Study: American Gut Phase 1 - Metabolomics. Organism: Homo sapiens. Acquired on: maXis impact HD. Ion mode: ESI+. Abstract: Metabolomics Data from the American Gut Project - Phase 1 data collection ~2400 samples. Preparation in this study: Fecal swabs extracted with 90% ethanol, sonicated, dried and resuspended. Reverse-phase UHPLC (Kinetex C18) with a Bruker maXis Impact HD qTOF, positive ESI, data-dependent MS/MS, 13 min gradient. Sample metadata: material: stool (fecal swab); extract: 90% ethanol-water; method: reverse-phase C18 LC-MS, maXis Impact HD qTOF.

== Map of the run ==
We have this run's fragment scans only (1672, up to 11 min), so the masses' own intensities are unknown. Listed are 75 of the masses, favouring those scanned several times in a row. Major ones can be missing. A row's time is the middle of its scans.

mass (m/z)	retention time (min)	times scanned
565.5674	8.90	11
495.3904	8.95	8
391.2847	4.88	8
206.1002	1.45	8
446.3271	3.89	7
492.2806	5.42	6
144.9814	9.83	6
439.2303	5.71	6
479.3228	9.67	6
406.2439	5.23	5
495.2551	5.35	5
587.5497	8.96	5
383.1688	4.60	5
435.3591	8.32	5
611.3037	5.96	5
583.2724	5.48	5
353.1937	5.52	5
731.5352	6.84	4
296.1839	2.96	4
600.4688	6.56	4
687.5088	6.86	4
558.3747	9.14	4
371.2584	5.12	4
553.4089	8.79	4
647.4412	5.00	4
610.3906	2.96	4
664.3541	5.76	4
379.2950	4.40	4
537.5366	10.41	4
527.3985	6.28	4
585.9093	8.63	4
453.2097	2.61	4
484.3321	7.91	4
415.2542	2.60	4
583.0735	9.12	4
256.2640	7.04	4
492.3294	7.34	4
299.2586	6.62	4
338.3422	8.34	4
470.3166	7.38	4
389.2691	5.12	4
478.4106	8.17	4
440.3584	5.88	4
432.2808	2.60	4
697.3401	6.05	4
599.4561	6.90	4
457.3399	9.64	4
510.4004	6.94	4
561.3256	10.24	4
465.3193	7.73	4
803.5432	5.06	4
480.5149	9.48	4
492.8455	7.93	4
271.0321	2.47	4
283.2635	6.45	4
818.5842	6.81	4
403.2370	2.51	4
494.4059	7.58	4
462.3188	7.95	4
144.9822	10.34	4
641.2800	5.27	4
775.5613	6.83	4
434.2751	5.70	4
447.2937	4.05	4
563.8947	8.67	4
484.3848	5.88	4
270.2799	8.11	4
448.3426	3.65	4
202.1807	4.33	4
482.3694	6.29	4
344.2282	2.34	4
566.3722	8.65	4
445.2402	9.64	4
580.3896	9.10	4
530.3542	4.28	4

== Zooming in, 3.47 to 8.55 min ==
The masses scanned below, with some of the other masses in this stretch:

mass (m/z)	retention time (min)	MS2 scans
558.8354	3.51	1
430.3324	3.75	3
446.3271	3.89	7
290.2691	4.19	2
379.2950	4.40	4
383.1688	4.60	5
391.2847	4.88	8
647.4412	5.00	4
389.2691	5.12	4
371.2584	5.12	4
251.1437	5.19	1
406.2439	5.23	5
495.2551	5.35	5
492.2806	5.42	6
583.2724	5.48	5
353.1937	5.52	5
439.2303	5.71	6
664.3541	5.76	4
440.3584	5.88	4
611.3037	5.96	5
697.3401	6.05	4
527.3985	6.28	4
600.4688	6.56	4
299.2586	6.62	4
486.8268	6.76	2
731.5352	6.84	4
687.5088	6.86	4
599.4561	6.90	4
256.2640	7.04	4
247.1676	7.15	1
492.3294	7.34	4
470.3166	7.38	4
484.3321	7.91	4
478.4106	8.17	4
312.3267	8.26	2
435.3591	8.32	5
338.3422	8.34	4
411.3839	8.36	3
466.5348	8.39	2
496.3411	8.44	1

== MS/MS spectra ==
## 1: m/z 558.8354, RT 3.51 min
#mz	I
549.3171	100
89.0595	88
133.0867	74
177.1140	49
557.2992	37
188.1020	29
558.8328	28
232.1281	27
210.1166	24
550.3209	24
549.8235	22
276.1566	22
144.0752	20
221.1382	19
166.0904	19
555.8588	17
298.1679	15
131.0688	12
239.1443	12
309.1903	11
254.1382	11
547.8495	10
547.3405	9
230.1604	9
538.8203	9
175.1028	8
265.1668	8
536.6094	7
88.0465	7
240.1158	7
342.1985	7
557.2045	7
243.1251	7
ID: Fragments with one fitting formula: 89.0595 C4H9O2+. Often a marker: 89.0595 (polyethylene glycol unit); isomers are possible.

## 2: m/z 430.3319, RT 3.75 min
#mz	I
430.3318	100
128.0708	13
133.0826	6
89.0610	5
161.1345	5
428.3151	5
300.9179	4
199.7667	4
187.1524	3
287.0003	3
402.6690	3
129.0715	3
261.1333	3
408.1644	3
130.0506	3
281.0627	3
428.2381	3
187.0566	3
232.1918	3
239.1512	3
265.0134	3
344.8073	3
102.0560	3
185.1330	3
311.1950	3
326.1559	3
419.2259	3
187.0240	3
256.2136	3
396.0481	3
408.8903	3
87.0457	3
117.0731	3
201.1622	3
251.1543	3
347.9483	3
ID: Best ion formula, uncertain: C27H44NO3+.

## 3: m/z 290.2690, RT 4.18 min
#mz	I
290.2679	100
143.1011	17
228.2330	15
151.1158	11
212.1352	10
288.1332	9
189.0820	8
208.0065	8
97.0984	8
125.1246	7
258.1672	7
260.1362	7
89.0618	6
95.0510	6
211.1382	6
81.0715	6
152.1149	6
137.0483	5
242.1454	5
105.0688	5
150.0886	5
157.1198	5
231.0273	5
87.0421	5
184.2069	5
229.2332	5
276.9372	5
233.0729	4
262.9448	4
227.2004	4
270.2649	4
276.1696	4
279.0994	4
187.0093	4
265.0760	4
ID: Best ion formula, uncertain: C16H36NO3+.

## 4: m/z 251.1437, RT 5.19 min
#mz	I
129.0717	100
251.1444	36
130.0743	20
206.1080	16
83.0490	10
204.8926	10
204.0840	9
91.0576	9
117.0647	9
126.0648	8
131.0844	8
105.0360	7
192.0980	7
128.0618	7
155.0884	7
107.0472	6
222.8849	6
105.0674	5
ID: Fragments with one fitting formula: 131.0844 C10H11+.

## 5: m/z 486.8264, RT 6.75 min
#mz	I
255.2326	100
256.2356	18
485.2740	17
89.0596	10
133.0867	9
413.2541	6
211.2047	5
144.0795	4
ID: Fragments with one fitting formula: 89.0596 C4H9O2+.

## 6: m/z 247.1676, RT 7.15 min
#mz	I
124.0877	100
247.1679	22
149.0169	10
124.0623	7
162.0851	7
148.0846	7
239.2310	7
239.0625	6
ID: Best ion formula, uncertain: C12H19N6+. A better scan would help confirm this.

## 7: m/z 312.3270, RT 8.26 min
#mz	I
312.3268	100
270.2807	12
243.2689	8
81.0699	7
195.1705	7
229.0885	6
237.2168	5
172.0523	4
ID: The ion is C20H42NO+. A better scan would help confirm this.

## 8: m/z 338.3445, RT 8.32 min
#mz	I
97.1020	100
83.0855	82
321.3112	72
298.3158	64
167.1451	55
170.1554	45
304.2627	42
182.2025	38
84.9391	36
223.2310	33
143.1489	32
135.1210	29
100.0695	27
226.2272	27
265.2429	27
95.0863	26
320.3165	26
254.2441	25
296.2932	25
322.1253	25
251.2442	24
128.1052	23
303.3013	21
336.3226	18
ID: Fragments with one fitting formula: 97.1020 C7H13+, 95.0863 C7H11+, 83.0855 C6H11+.

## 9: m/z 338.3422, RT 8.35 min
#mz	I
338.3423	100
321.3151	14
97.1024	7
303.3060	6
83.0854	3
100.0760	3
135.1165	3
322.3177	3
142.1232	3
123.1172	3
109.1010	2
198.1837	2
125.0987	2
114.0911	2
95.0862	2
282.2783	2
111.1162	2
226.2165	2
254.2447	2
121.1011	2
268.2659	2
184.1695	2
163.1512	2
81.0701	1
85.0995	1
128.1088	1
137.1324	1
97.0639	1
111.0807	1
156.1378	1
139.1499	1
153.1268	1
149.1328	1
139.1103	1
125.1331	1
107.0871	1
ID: A weak lead: FA 22:1 amide, C22H43NO, [M+H]+. (p = 0.50).
Assigned peaks: 81.0701 C6H9+; 83.0854 C6H11+; 95.0862 C7H11+; 97.0639 C6H9O+; 100.0760 C5H10NO+; 109.1010 C8H13+; 111.0807 C7H11O+; 111.1162 C8H15+; 114.0911 C6H12NO+; 121.1011 C9H13+; 123.1172 C9H15+; 125.1331 C9H17+; 135.1165 C10H15+; 137.1324 C10H17+; 142.1232 C8H16NO+; 149.1328 C11H17+; 153.1268 C10H17O+; 156.1378 C9H18NO+; 184.1695 C11H22NO+; 198.1837 C12H24NO+; 226.2165 C14H28NO+; 282.2783 C18H36NO+ loss of C4H8; 321.3151 C22H41O+ loss of NH3; 338.3423 precursor

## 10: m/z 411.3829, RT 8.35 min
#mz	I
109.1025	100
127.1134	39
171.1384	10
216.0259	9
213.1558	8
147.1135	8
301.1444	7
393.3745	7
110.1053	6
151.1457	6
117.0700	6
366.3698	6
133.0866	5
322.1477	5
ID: The ion is C26H51O3+. A better scan would help confirm this.

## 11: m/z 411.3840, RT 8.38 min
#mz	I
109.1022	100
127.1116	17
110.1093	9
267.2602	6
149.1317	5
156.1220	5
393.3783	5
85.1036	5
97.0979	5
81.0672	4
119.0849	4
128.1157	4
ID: Best ion formula, uncertain: C26H51O3+. A better scan would help confirm this.

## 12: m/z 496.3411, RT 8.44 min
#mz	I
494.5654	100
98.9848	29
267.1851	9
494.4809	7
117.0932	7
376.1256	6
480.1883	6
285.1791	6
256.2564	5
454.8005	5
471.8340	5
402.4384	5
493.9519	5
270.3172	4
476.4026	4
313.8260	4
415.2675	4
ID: Best ion formula, uncertain: C24H51NO7P+. A better scan would help confirm this. Some main peaks are unassigned, so the spectrum may be mixed.

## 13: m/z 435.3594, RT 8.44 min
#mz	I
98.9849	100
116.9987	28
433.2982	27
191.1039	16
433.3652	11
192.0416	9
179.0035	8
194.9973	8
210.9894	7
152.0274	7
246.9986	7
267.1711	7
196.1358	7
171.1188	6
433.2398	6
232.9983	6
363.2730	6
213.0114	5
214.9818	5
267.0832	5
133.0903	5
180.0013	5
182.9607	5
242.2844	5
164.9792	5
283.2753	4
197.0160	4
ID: [M+H]+ of C24H51O4P; best candidate, uncertain: Tris(2-ethylhexyl)phosphate, CCCCC(CC)COP(=O)(OCC(CC)CCCC)OCC(CC)CCCC. (p = 0.61). Class: Organic phosphoric acids and derivatives.
Candidates for C24H51O4P [M+H]+, with the chance of each: Tris(2-ethylhexyl)phosphate, CCCCC(CC)COP(=O)(OCC(CC)CCCC)OCC(CC)CCCC 0.61; dodecyl dihexyl phosphate, CCCCCCCCCCCCOP(=O)(OCCCCCC)OCCCCCC 0.08; trioctyl phosphate, CCCCCCCCOP(=O)(OCCCCCCCC)OCCCCCCCC 0.06; didodecyl hydrogen phosphate, CCCCCCCCCCCCOP(=O)(O)OCCCCCCCCCCCC 0.03; none of these 0.22
Assigned peaks: 98.9849 H4O4P+; 267.1711 C12H28O4P+

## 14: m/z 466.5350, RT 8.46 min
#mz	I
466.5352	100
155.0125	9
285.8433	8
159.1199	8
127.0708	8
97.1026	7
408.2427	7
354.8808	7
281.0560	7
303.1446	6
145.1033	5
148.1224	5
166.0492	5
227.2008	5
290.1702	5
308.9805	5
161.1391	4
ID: Best ion formula, uncertain: C32H68N+. A better scan would help confirm this.

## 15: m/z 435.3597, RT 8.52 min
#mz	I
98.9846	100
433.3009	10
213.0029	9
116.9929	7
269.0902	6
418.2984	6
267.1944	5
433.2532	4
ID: [M+H]+ of C24H51O4P; best candidate, uncertain: Tris(2-ethylhexyl)phosphate, CCCCC(CC)COP(=O)(OCC(CC)CCCC)OCC(CC)CCCC. (p = 0.64). Class: Organic phosphoric acids and derivatives.
Candidates for C24H51O4P [M+H]+, with the chance of each: Tris(2-ethylhexyl)phosphate, CCCCC(CC)COP(=O)(OCC(CC)CCCC)OCC(CC)CCCC 0.64; dodecyl dihexyl phosphate, CCCCCCCCCCCCOP(=O)(OCCCCCC)OCCCCCC 0.05; none of these 0.31
Assigned peaks: 98.9846 H4O4P+

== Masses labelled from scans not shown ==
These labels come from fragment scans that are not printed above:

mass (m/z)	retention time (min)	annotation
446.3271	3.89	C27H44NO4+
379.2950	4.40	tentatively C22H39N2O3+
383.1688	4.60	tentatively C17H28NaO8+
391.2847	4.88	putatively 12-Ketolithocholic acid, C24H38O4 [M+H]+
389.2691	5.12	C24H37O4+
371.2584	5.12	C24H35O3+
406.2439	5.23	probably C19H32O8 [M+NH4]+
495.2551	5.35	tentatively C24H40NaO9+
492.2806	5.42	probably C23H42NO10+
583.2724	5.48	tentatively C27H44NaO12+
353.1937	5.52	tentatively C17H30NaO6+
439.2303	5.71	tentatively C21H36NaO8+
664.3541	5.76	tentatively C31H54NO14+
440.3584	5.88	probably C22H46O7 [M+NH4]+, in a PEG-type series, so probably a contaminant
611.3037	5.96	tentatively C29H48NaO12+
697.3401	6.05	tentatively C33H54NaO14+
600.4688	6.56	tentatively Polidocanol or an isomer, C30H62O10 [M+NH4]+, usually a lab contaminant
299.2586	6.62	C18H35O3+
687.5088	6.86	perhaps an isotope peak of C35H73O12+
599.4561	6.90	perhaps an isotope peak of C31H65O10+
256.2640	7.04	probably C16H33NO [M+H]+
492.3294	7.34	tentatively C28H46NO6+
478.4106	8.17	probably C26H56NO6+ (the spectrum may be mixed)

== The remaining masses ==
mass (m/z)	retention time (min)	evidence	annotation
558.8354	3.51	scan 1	unknown
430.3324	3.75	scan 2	tentatively C27H44NO3+
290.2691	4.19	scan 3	tentatively C16H36NO3+
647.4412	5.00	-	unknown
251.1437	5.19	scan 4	unknown
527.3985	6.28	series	probably a PEG-type polymer or detergent, one of a series with steps of C2H4O
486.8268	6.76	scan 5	unknown
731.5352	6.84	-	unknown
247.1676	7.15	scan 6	tentatively C12H19N6+
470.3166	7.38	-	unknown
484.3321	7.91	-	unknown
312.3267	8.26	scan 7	probably C20H42NO+
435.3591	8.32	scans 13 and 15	tentatively Tris(2-ethylhexyl)phosphate, C24H51O4P [M+H]+, usually a lab contaminant
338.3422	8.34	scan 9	tentatively FA 22:1 amide, C22H43NO [M+H]+, usually a lab contaminant
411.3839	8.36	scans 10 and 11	probably C26H51O3+
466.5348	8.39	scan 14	tentatively C32H68N+
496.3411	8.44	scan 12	tentatively C24H51NO7P+ (the spectrum may be mixed)